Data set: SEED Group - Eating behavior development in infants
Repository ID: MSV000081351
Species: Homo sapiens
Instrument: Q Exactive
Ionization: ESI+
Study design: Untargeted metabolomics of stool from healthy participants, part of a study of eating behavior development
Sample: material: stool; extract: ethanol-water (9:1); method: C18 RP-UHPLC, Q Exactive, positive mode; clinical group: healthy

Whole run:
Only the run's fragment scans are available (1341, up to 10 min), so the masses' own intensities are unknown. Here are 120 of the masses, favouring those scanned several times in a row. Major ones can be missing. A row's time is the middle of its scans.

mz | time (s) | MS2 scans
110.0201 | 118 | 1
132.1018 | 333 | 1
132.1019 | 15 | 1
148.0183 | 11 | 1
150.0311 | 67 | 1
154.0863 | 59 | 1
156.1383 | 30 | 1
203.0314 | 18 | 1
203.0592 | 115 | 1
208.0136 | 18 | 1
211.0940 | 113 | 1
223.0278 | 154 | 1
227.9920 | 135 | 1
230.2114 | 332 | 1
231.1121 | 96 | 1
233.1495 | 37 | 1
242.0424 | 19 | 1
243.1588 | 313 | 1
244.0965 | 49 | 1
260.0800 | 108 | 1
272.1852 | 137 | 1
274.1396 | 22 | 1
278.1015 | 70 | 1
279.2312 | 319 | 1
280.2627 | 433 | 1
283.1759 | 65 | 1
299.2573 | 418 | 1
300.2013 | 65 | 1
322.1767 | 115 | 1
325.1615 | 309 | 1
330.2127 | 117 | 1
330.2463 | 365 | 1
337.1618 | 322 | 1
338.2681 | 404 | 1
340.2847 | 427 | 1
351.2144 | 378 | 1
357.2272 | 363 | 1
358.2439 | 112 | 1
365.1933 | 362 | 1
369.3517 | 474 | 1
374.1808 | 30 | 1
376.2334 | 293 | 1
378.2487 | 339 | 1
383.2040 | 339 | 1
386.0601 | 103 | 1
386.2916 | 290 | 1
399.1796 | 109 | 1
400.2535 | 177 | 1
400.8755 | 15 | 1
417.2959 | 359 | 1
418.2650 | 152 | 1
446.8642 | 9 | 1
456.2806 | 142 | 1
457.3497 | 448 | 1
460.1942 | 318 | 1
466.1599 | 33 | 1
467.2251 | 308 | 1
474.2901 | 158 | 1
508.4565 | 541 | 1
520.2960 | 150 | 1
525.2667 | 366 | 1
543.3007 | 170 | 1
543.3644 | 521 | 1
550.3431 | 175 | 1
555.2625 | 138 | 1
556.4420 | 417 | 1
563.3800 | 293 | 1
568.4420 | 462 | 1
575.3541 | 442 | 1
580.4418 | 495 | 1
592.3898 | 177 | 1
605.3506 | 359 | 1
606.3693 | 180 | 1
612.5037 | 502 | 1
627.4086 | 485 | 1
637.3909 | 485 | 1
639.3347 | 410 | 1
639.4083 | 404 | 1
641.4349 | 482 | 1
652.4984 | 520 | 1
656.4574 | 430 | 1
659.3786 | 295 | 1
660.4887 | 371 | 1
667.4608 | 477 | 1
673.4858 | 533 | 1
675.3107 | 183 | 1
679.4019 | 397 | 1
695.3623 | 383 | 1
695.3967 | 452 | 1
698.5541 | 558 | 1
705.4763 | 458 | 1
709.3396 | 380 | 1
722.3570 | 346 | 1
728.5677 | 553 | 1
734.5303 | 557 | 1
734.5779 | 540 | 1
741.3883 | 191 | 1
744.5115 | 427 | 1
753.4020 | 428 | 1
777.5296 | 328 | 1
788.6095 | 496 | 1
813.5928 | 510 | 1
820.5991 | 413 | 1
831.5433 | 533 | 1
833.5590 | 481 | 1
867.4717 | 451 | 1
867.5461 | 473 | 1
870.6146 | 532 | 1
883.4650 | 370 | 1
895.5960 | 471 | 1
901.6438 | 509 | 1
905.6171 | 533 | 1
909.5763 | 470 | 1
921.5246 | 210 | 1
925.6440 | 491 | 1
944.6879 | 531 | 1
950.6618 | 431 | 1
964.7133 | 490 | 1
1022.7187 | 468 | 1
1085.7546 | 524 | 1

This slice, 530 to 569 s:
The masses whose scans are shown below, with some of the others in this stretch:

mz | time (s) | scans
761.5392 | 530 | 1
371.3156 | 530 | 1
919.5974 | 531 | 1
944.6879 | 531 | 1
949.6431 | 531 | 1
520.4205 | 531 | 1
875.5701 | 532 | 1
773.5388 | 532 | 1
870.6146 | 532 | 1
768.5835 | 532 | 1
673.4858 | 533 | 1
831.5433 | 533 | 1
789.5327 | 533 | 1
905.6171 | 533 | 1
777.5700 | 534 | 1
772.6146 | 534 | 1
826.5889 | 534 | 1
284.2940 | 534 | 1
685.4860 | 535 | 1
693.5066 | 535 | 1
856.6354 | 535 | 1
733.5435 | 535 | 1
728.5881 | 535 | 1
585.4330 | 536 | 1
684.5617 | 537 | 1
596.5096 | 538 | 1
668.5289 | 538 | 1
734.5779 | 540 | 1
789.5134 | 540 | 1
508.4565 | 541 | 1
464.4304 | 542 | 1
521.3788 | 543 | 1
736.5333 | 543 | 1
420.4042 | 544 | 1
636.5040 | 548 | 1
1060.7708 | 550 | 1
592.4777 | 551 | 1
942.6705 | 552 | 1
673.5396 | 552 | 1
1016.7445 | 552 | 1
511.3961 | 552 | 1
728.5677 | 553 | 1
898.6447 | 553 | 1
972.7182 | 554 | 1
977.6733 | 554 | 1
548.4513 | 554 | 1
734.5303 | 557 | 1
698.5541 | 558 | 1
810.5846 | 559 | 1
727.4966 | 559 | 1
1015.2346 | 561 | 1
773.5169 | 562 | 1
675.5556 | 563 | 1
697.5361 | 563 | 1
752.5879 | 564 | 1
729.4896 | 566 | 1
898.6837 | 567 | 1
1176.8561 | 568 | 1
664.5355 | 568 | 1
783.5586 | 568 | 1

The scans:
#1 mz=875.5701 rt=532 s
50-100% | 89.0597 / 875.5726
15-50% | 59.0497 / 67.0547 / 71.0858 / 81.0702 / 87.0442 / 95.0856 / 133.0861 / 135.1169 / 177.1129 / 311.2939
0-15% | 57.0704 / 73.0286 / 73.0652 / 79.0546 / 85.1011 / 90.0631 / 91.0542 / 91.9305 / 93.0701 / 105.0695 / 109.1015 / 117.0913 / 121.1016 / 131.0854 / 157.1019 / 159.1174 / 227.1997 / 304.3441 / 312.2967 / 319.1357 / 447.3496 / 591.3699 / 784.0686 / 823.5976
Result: By mass alone: 159.1174 C12H15+, 157.1019 C12H13+, 135.1169 C10H15+, 131.0854 C10H11+, 121.1016 C9H13+, 117.0913 C6H13O2+, 109.1015 C8H13+, 105.0695 C8H9+, 95.0856 C7H11+, 93.0701 C7H9+, 91.0542 C7H7+, 89.0597 C4H9O2+, 87.0442 C4H7O2+, 85.1011 C6H13+, 81.0702 C6H9+, 79.0546 C6H7+, 73.0652 C4H9O+, 73.0286 C3H5O2+, 71.0858 C5H11+, 67.0547 C5H7+, 59.0497 C3H7O+, 57.0704 C4H9+. Possible markers: 89.0597 (polyethylene glycol unit).

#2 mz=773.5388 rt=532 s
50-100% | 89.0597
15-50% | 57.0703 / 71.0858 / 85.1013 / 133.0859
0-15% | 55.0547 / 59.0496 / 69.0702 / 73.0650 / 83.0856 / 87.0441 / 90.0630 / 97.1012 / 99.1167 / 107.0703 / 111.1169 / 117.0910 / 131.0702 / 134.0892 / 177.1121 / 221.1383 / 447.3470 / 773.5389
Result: C40H78NaO12+; most likely C40H78O12 as [M+Na]+. No structure assigned. Another ion of the same compound would help confirm this. Confidence 0.78.
Assigned peaks:
57.0703 C4H9+
59.0496 C3H7O+
69.0702 C5H9+
71.0858 C5H11+
73.0650 C4H9O+
83.0856 C6H11+
85.1013 C6H13+
87.0441 C4H7O2+
89.0597 C4H9O2+
97.1012 C7H13+
117.0910 C6H13O2+
177.1121 C8H17O4+
447.3470 C26H48NaO4+
773.5389 C40H78NaO12+ precursor

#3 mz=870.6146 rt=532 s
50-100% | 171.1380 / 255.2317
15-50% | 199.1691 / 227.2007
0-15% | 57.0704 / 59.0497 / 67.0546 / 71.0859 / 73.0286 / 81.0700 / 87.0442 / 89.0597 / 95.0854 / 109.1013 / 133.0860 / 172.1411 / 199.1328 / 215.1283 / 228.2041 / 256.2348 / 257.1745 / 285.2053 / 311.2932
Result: By mass alone: 89.0597 C4H9O2+, 57.0704 C4H9+.

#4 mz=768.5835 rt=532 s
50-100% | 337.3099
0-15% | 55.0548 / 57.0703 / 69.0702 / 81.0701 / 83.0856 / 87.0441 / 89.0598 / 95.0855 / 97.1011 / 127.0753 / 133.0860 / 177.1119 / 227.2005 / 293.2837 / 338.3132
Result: Appears at about the same time as scan 2, and together they fit one molecule, C40H78O12, as [M+Na]+ there and [M+NH4]+ here. [M+NH4]+ of C40H78O12; a weak lead is CCCCCCCCCCCC(=O)OCCOCCOCCOCCOCCOCCOCCOCCOCCOC(=O)CCCCCCCCC or something close to it. Confidence 0.51. Class: Glycerolipids. A better scan would help confirm this.
Candidates for C40H78O12 [M+NH4]+, with the chance of each:
CCCCCCCCCCCC(=O)OCCOCCOCCOCCOCCOCCOCCOCCOCCOC(=O)CCCCCCCCC: 0.36
CCCCCCCCCCCCCC(=O)OCCOCCOCCOCCOCCOCCOCCOCCOCCOC(=O)CCCCCCC (in silico): 0.07
not listed: 0.57
Assigned peaks:
89.0598 C4H9O2+
127.0753 C7H11O2+
293.2837 C20H37O+
337.3099 C22H41O2+

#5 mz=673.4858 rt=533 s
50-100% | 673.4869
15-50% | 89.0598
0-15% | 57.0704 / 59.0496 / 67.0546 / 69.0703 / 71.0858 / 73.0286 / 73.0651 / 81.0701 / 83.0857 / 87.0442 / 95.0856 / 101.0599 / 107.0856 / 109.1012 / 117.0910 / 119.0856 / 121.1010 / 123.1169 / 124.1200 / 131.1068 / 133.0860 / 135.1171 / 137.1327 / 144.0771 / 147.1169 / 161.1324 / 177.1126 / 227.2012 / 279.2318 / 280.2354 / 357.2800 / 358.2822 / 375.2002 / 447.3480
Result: [M+Na]+ of C35H70O10; a weak lead is CCCCCCCCCCCCCCCCCC(=O)OCCOCCOCCOCCOCCOCCOCCOCCOC or something close to it. Another ion of the same compound would help confirm this. Confidence 0.59.
Assigned peaks:
57.0704 C4H9+
59.0496 C3H7O+
67.0546 C5H7+
69.0703 C5H9+
71.0858 C5H11+
73.0286 C3H5O2+
73.0651 C4H9O+
81.0701 C6H9+
83.0857 C6H11+
87.0442 C4H7O2+
95.0856 C7H11+
101.0599 C5H9O2+
107.0856 C8H11+
109.1012 C8H13+
117.0910 C6H13O2+
119.0856 C9H11+
121.1010 C9H13+
123.1169 C9H15+
131.1068 C7H15O2+
135.1171 C10H15+
137.1327 C10H17+
147.1169 C11H15+
161.1324 C12H17+
227.2012 C14H27O2+
279.2318 C18H31O2+
357.2800 C24H37O2+
375.2002 C16H32NaO8+
673.4869 C35H70NaO10+ precursor

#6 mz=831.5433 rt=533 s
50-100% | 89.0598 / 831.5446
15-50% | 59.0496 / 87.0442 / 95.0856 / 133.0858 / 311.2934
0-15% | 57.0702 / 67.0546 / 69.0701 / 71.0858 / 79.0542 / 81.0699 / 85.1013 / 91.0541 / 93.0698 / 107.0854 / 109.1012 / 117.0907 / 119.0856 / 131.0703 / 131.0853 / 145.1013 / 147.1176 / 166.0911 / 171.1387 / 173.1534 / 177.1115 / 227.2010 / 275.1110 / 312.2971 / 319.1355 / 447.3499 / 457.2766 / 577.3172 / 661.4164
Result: By mass alone: 171.1387 C10H19O2+, 147.1176 C11H15+, 145.1013 C11H13+, 131.0853 C10H11+, 119.0856 C9H11+, 109.1012 C8H13+, 107.0854 C8H11+, 95.0856 C7H11+, 93.0698 C7H9+, 91.0541 C7H7+, 89.0598 C4H9O2+, 87.0442 C4H7O2+, 85.1013 C6H13+, 81.0699 C6H9+, 79.0542 C6H7+, 71.0858 C5H11+, 69.0701 C5H9+, 67.0546 C5H7+, 59.0496 C3H7O+, 57.0702 C4H9+. Possible markers: 89.0598 (polyethylene glycol unit).

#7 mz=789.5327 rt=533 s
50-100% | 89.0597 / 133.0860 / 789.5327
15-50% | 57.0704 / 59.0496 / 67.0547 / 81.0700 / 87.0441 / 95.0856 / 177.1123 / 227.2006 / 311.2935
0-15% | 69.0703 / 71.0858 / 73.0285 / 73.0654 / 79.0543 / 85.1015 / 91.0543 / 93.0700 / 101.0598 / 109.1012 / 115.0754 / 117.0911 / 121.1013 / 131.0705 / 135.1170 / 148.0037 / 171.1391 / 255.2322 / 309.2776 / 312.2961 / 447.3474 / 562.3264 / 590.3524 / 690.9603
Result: By mass alone: 135.1170 C10H15+, 131.0705 C6H11O3+, 121.1013 C9H13+, 117.0911 C6H13O2+, 115.0754 C6H11O2+, 109.1012 C8H13+, 101.0598 C5H9O2+, 95.0856 C7H11+, 93.0700 C7H9+, 91.0543 C7H7+, 89.0597 C4H9O2+, 87.0441 C4H7O2+, 85.1015 C6H13+, 81.0700 C6H9+, 79.0543 C6H7+, 73.0654 C4H9O+, 73.0285 C3H5O2+, 71.0858 C5H11+, 69.0703 C5H9+, 67.0547 C5H7+, 59.0496 C3H7O+, 57.0704 C4H9+. Possible markers: 89.0597 (polyethylene glycol unit).

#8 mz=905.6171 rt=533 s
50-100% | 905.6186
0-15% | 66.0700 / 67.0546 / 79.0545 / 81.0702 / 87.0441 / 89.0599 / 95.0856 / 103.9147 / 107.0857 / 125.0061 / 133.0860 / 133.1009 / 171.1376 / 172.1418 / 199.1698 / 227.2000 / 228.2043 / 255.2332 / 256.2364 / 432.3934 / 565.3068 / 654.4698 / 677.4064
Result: C46H90NaO15+; most likely C46H90O15 as [M+Na]+. No structure assigned. Another ion of the same compound would help confirm this. Confidence 0.89.
Assigned peaks:
67.0546 C5H7+
79.0545 C6H7+
81.0702 C6H9+
87.0441 C4H7O2+
89.0599 C4H9O2+
95.0856 C7H11+
107.0857 C8H11+
171.1376 C10H19O2+
199.1698 C12H23O2+
227.2000 C14H27O2+
255.2332 C16H31O2+
565.3068 C23H49O15+
677.4064 C32H62NaO13+
905.6186 C46H90NaO15+ precursor

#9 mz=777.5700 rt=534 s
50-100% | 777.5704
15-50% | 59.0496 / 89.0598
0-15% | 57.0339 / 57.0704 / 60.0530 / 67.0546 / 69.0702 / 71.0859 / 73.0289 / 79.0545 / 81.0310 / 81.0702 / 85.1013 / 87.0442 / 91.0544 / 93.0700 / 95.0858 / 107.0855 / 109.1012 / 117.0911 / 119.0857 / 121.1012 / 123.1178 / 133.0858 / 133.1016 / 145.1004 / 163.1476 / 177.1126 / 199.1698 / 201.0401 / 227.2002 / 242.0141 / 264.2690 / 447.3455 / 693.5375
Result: [M+Na]+ of C40H82O12; a weak lead is CCCCCCCCCCCCCCCCCCOCCOCCOCCOCCOCCOCCOCCOCCOCCOCCOCCO or something close to it. Confidence 0.54. Class: Organooxygen compounds. Another ion of the same compound would help confirm this.
Assigned peaks:
57.0339 C3H5O+
57.0704 C4H9+
59.0496 C3H7O+
67.0546 C5H7+
69.0702 C5H9+
71.0859 C5H11+
73.0289 C3H5O2+
79.0545 C6H7+
81.0310 C3H6NaO+
81.0702 C6H9+
85.1013 C6H13+
87.0442 C4H7O2+
89.0598 C4H9O2+
91.0544 C7H7+
93.0700 C7H9+
95.0858 C7H11+
107.0855 C8H11+
109.1012 C8H13+
117.0911 C6H13O2+
119.0857 C9H11+
121.1012 C9H13+
123.1178 C9H15+
145.1004 C11H13+
163.1476 C12H19+
177.1126 C8H17O4+
199.1698 C12H23O2+
201.0401 C8H9O6+
227.2002 C14H27O2+
777.5704 C40H82NaO12+ precursor

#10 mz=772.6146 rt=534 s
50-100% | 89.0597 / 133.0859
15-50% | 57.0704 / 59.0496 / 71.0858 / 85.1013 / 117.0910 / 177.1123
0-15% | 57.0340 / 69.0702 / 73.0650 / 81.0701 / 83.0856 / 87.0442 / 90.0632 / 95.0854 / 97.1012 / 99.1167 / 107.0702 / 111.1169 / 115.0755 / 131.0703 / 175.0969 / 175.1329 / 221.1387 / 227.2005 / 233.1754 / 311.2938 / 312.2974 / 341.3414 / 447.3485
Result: Appears at about the same time as scan 9, and the two masses fit one molecule, C40H82O12, as [M+Na]+ there and [M+NH4]+ here. [M+NH4]+ of C40H82O12; a weak lead is CCCCCCCCCCCCCCCCCCOCCOCCOCCOCCOCCOCCOCCOCCOCCOCCOCCO or something close to it. Confidence 0.57. Class: Organooxygen compounds.
Assigned peaks:
57.0704 C4H9+
59.0496 C3H7O+
69.0702 C5H9+
71.0858 C5H11+
73.0650 C4H9O+
83.0856 C6H11+
85.1013 C6H13+
87.0442 C4H7O2+
89.0597 C4H9O2+
97.1012 C7H13+
117.0910 C6H13O2+
175.1329 C9H19O3+
177.1123 C8H17O4+
311.2938 C20H39O2+

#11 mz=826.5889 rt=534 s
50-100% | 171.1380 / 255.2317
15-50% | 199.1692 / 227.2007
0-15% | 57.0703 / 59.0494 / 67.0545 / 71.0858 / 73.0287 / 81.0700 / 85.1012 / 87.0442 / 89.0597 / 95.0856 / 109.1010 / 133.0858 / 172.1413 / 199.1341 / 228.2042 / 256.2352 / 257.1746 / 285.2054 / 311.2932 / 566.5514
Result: By mass alone: 89.0597 C4H9O2+, 57.0703 C4H9+.

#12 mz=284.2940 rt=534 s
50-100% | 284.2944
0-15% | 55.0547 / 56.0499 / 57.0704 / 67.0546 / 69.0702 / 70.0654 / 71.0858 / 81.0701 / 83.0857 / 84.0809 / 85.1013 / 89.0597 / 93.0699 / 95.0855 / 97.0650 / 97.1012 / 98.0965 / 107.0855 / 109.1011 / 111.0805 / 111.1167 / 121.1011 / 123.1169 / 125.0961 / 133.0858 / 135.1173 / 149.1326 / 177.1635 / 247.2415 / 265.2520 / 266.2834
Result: C18H38NO+; most likely C18H37NO as [M+H]+. No structure assigned. Confidence 0.89.
Candidates for C18H37NO [M+H]+, with the chance of each:
N-octadecylidenehydroxylamine, CCCCCCCCCCCCCCCCCC=NO: 0.18
not listed: 0.82
Assigned peaks:
55.0547 C4H7+
56.0499 C3H6N+
57.0704 C4H9+
67.0546 C5H7+
69.0702 C5H9+
70.0654 C4H8N+
71.0858 C5H11+
81.0701 C6H9+
83.0857 C6H11+
84.0809 C5H10N+
85.1013 C6H13+
93.0699 C7H9+
95.0855 C7H11+
97.0650 C6H9O+
97.1012 C7H13+
98.0965 C6H12N+
107.0855 C8H11+
109.1011 C8H13+
111.0805 C7H11O+
111.1167 C8H15+
121.1011 C9H13+
123.1169 C9H15+
125.0961 C8H13O+
135.1173 C10H15+
149.1326 C11H17+
266.2834 C18H36N+
284.2944 C18H38NO+ precursor

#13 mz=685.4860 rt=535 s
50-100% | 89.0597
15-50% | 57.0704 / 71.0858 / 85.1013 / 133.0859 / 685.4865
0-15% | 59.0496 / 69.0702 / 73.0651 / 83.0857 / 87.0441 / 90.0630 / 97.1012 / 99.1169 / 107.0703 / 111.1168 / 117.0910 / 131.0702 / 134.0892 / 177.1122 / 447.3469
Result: Best ion formula, uncertain: C36H70NaO10+. Another ion of the same compound would help confirm this. Confidence 0.72.
Assigned peaks:
57.0704 C4H9+
59.0496 C3H7O+
71.0858 C5H11+
73.0651 C4H9O+
83.0857 C6H11+
85.1013 C6H13+
87.0441 C4H7O2+
97.1012 C7H13+
117.0910 C6H13O2+
447.3469 C26H48NaO4+
685.4865 C36H70NaO10+ precursor

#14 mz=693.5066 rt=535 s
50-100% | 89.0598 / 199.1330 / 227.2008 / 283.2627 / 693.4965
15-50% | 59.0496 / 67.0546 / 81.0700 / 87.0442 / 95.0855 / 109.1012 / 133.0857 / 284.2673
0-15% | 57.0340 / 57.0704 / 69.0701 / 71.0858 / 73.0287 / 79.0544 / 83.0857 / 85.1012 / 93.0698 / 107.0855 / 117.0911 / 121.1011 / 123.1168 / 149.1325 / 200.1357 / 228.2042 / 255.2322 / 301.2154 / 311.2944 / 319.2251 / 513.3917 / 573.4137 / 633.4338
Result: [M+Na]+ of C42H70O6; a weak lead is cholic acid-C18:2, CCCCCC=CCC=CCCCCCCCC(=O)OC1CCC2(C)C(C1)CC(O)C1C2CC(O)C2(C)C(C(C)CCC(=O)O)CCC12 or something close to it. A better scan would help confirm this. Confidence 0.69.
Candidates for C42H70O6 [M+Na]+, with the chance of each:
cholic acid-C18:2, CCCCCC=CCC=CCCCCCCCC(=O)OC1CCC2(C)C(C1)CC(O)C1C2CC(O)C2(C)C(C(C)CCC(=O)O)CCC12: 0.35
not listed: 0.65
Assigned peaks:
57.0340 C3H5O+
57.0704 C4H9+
59.0496 C3H7O+
67.0546 C5H7+
69.0701 C5H9+
71.0858 C5H11+
73.0287 C3H5O2+
79.0544 C6H7+
81.0700 C6H9+
83.0857 C6H11+
85.1012 C6H13+
87.0442 C4H7O2+
93.0698 C7H9+
95.0855 C7H11+
107.0855 C8H11+
109.1012 C8H13+
117.0911 C6H13O2+
121.1011 C9H13+
123.1168 C9H15+
149.1325 C11H17+
199.1330 C11H19O3+
227.2008 C14H27O2+
255.2322 C16H31O2+
283.2627 C18H35O2+
311.2944 C20H39O2+

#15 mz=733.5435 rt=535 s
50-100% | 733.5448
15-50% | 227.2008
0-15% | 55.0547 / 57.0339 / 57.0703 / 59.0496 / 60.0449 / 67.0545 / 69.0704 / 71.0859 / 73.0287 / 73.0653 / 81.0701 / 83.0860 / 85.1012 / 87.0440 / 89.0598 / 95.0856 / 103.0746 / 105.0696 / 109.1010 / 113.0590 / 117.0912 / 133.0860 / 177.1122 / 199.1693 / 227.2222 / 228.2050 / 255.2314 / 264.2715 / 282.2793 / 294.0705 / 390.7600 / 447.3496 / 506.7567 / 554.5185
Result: [M+Na]+ of C38H78O11; a weak lead is CCCCCCCCCCCCCCCCCCOCCOCCOCCOCCOCCOCCOCCOCCOCCOCCO or something close to it. Confidence 0.51. Class: Organooxygen compounds. Another ion of the same compound would help confirm this.
Assigned peaks:
57.0703 C4H9+
59.0496 C3H7O+
69.0704 C5H9+
71.0859 C5H11+
73.0653 C4H9O+
81.0701 C6H9+
83.0860 C6H11+
85.1012 C6H13+
87.0440 C4H7O2+
95.0856 C7H11+
105.0696 C8H9+
117.0912 C6H13O2+
199.1693 C12H23O2+
227.2008 C14H27O2+
255.2314 C16H31O2+
733.5448 C38H78NaO11+ precursor

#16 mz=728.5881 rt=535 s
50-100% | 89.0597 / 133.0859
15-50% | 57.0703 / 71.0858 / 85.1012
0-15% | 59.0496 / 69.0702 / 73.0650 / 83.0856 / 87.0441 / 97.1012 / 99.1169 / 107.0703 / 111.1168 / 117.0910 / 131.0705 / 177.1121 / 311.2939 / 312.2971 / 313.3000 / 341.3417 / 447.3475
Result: Elutes with scan 15, and together they fit one molecule, C38H78O11, as [M+Na]+ there and [M+NH4]+ here. [M+NH4]+ of C38H78O11; a weak lead is CCCCCCCCCCCCCCCCCCOCCOCCOCCOCCOCCOCCOCCOCCOCCOCCO or something close to it. Confidence 0.68. Class: Organooxygen compounds.
Assigned peaks:
57.0703 C4H9+
69.0702 C5H9+
71.0858 C5H11+
73.0650 C4H9O+
83.0856 C6H11+
85.1012 C6H13+
87.0441 C4H7O2+
97.1012 C7H13+
111.1168 C8H15+
117.0910 C6H13O2+
311.2939 C20H39O2+

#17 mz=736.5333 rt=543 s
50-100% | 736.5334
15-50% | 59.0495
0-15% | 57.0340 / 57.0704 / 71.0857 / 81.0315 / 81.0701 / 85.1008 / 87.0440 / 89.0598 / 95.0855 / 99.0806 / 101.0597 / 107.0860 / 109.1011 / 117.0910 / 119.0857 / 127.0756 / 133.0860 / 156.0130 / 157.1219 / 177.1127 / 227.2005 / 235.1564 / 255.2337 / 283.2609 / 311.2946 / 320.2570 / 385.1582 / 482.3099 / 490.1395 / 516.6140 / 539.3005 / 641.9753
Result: Tentatively the lipid HexCer 34:2;O3 (C40H75NO9, [M+Na]+). Another ion of the same compound would help confirm this. Confidence 0.53.
Assigned peaks:
57.0340 C3H5O+
57.0704 C4H9+
59.0495 C3H7O+
71.0857 C5H11+
81.0315 C3H6NaO+
81.0701 C6H9+
85.1008 C6H13+
87.0440 C4H7O2+
95.0855 C7H11+
99.0806 C6H11O+
101.0597 C5H9O2+
107.0860 C8H11+
109.1011 C8H13+
117.0910 C6H13O2+
119.0857 C9H11+
127.0756 C7H11O2+
156.0130 C2H6NO7+
157.1219 C9H17O2+
227.2005 C14H27O2+
311.2946 C20H39O2+
736.5334 C40H75NNaO9+ precursor

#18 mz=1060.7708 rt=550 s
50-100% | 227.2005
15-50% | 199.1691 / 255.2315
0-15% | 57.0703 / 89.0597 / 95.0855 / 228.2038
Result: C54H110NO18+; most likely C54H106O18 as [M+NH4]+. No structure assigned. Confidence 0.75.
Candidates for C54H106O18 [M+NH4]+, with the chance of each:
CCCCCCCCCCCC(=O)OCCOCCOCCOCCOCCOCCOCCOCCOCCOCCOCCOCCOCCOCCOCCOC(=O)CCCCCCCCCCC (in silico): 0.12
CCCCCCCCCCCCCC(=O)OCCOCCOCCOCCOCCOCCOCCOCCOCCOCCOCCOCCOCCOCCOCCOC(=O)CCCCCCCCC (in silico): 0.05
not listed: 0.83
Assigned peaks:
199.1691 C12H23O2+
227.2005 C14H27O2+
255.2315 C16H31O2+

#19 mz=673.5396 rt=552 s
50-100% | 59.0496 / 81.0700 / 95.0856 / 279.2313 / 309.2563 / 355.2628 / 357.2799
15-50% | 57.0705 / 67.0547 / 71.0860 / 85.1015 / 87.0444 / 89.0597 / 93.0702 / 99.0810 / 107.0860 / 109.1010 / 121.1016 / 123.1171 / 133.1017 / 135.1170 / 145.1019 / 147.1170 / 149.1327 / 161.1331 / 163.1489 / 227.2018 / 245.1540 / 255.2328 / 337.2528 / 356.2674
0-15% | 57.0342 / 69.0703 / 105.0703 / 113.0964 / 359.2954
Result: Best ion formula, uncertain: C42H73O6+. A better scan would help confirm this. Confidence 0.81.
Assigned peaks:
57.0342 C3H5O+
57.0705 C4H9+
59.0496 C3H7O+
67.0547 C5H7+
69.0703 C5H9+
71.0860 C5H11+
81.0700 C6H9+
85.1015 C6H13+
87.0444 C4H7O2+
93.0702 C7H9+
95.0856 C7H11+
99.0810 C6H11O+
105.0703 C8H9+
107.0860 C8H11+
109.1010 C8H13+
113.0964 C7H13O+
121.1016 C9H13+
123.1171 C9H15+
135.1170 C10H15+
145.1019 C11H13+
147.1170 C11H15+
149.1327 C11H17+
161.1331 C12H17+
163.1489 C12H19+
227.2018 C14H27O2+
245.1540 C16H21O2+
255.2328 C16H31O2+
279.2313 C18H31O2+
309.2563 C23H33+
337.2528 C24H33O+
355.2628 C24H35O2+
357.2799 C24H37O2+
359.2954 C24H39O2+

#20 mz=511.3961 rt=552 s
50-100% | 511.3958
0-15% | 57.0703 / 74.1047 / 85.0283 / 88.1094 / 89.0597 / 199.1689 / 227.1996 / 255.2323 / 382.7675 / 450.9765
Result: C28H56NaO6+; most likely C28H56O6 as [M+Na]+. No structure assigned. Another ion of the same compound would help confirm this. Confidence 0.78.
Assigned peaks:
57.0703 C4H9+
85.0283 C4H5O2+
199.1689 C12H23O2+
227.1996 C14H27O2+
255.2323 C16H31O2+
511.3958 C28H56NaO6+ precursor

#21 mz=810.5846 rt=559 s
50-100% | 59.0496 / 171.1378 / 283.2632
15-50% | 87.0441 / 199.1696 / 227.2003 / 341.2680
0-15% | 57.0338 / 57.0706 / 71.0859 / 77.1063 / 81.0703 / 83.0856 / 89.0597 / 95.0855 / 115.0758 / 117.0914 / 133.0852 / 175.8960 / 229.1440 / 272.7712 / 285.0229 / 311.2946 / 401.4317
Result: By mass alone: 117.0914 C6H13O2+, 115.0758 C6H11O2+, 95.0855 C7H11+, 89.0597 C4H9O2+, 87.0441 C4H7O2+, 83.0856 C6H11+, 81.0703 C6H9+, 71.0859 C5H11+, 59.0496 C3H7O+, 57.0706 C4H9+, 57.0338 C3H5O+.

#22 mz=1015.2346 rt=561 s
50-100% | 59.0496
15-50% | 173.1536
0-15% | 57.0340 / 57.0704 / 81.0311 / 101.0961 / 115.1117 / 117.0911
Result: By mass alone: 117.0911 C6H13O2+, 59.0496 C3H7O+, 57.0704 C4H9+.

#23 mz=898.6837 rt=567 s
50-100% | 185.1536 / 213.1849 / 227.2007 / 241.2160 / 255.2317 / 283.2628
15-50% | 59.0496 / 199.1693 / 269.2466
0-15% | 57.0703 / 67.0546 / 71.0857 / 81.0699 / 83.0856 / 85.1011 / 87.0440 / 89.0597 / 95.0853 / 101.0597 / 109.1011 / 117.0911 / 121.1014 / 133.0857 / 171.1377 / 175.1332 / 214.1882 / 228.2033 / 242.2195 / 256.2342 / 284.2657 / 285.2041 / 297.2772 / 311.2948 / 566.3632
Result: By mass alone: 95.0853 C7H11+, 89.0597 C4H9O2+, 81.0699 C6H9+, 71.0857 C5H11+, 59.0496 C3H7O+, 57.0703 C4H9+.

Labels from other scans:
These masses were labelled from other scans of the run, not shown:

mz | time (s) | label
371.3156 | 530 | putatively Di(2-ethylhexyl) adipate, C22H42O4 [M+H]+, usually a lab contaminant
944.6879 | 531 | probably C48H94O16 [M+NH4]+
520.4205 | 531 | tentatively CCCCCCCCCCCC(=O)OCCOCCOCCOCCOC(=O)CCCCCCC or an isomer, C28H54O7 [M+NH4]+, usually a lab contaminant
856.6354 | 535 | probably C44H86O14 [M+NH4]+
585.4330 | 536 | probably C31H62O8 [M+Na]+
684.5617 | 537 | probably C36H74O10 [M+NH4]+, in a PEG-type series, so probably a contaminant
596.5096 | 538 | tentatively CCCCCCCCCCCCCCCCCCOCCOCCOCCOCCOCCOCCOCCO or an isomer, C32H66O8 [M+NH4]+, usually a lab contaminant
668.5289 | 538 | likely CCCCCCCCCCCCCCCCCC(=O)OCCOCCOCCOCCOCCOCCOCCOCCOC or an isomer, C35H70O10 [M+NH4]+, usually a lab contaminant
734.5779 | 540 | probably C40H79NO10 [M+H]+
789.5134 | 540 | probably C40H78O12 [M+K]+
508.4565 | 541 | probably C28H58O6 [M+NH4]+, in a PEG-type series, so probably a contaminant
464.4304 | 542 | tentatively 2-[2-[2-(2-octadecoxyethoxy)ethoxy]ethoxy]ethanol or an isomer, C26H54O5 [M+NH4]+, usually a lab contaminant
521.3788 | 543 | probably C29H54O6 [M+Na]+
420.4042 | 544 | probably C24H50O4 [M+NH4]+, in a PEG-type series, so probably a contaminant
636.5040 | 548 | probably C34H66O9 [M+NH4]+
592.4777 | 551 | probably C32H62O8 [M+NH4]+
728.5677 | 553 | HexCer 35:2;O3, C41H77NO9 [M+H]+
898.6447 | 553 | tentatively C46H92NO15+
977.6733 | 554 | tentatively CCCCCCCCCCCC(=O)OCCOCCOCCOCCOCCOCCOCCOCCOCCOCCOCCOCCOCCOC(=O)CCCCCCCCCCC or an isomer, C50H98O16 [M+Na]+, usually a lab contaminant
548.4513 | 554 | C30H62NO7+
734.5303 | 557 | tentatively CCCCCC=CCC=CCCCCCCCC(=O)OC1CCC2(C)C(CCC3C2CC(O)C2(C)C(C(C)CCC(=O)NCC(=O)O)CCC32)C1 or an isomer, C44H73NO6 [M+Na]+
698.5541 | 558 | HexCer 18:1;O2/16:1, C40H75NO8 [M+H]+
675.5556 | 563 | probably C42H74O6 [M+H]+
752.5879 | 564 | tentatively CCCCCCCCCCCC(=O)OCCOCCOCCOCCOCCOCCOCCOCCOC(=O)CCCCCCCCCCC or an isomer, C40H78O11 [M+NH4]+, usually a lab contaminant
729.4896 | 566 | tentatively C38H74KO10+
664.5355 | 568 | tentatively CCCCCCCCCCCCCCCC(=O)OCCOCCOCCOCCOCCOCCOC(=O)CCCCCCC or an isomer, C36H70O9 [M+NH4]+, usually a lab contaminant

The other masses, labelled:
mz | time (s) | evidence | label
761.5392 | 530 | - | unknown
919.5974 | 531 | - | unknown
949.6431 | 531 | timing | probably [M+Na]+ of the molecule that gives 944.6879 (C48H94O16)
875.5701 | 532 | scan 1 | unknown
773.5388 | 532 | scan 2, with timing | probably [M+Na]+ of the molecule that gives 768.5835 (C40H78O12), usually a lab contaminant
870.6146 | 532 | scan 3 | unknown
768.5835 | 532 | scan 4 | tentatively CCCCCCCCCCCC(=O)OCCOCCOCCOCCOCCOCCOCCOCCOCCOC(=O)CCCCCCCCC or an isomer, C40H78O12 [M+NH4]+, usually a lab contaminant
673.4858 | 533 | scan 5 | tentatively CCCCCCCCCCCCCCCCCC(=O)OCCOCCOCCOCCOCCOCCOCCOCCOC or an isomer, C35H70O10 [M+Na]+, usually a lab contaminant
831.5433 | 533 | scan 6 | unknown
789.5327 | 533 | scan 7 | unknown
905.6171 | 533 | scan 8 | probably C46H90O15 [M+Na]+
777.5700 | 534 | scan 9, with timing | probably [M+Na]+ of the molecule that gives 772.6146 (C40H82O12), usually a lab contaminant
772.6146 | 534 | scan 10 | tentatively CCCCCCCCCCCCCCCCCCOCCOCCOCCOCCOCCOCCOCCOCCOCCOCCOCCO or an isomer, C40H82O12 [M+NH4]+, usually a lab contaminant
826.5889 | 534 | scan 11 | unknown
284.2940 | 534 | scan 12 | probably C18H37NO [M+H]+
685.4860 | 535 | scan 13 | tentatively C36H70NaO10+
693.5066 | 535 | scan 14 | tentatively cholic acid-C18:2 or an isomer, C42H70O6 [M+Na]+
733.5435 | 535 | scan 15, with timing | probably [M+Na]+ of the molecule that gives 728.5881 (C38H78O11), usually a lab contaminant
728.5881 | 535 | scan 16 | tentatively CCCCCCCCCCCCCCCCCCOCCOCCOCCOCCOCCOCCOCCOCCOCCOCCO or an isomer, C38H78O11 [M+NH4]+, usually a lab contaminant
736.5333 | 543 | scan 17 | tentatively HexCer 34:2;O3, C40H75NO9 [M+Na]+
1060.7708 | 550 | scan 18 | probably C54H106O18 [M+NH4]+
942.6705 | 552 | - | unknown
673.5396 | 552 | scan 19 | tentatively C42H73O6+
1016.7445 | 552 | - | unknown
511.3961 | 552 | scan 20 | probably C28H56O6 [M+Na]+
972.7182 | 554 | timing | probably [M+NH4]+ of the molecule that gives 977.6733 (C50H98O16), usually a lab contaminant
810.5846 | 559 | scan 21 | unknown
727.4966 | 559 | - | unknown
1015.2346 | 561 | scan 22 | unknown
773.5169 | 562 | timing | probably [M+K]+ of the molecule that gives 752.5879 (C40H78O11), usually a lab contaminant
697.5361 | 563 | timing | probably [M+Na]+ of the molecule that gives 675.5556 (C42H74O6)
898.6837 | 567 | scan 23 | unknown
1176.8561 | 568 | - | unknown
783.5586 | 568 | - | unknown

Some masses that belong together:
- At 531 s, 2 masses probably come from one molecule, C48H94O16: 944.6879 [M+NH4]+ and 949.6431 [M+Na]+.
- At 532 s, 2 masses probably come from one molecule, tentatively CCCCCCCCCCCC(=O)OCCOCCOCCOCCOCCOCCOCCOCCOCCOC(=O)CCCCCCCCC or an isomer (C40H78O12), usually a lab contaminant: 768.5835 [M+NH4]+ and 773.5388 [M+Na]+.
- At 534 s, 2 masses probably come from one molecule, tentatively CCCCCCCCCCCCCCCCCCOCCOCCOCCOCCOCCOCCOCCOCCOCCOCCOCCO or an isomer (C40H82O12), usually a lab contaminant: 772.6146 [M+NH4]+ and 777.5700 [M+Na]+.
- At 535 s, 2 masses probably come from one molecule, tentatively CCCCCCCCCCCCCCCCCCOCCOCCOCCOCCOCCOCCOCCOCCOCCOCCO or an isomer (C38H78O11), usually a lab contaminant: 728.5881 [M+NH4]+ and 733.5435 [M+Na]+.
- At 554 s, 2 masses probably come from one molecule, tentatively CCCCCCCCCCCC(=O)OCCOCCOCCOCCOCCOCCOCCOCCOCCOCCOCCOCCOCCOC(=O)CCCCCCCCCCC or an isomer (C50H98O16), usually a lab contaminant: 977.6733 [M+Na]+ and 972.7182 [M+NH4]+.
- At 563 s, 2 masses probably come from one molecule, C42H74O6: 675.5556 [M+H]+ and 697.5361 [M+Na]+.
- At 564 s, 2 masses probably come from one molecule, tentatively CCCCCCCCCCCC(=O)OCCOCCOCCOCCOCCOCCOCCOCCOC(=O)CCCCCCCCCCC or an isomer (C40H78O11), usually a lab contaminant: 752.5879 [M+NH4]+ and 773.5169 [M+K]+.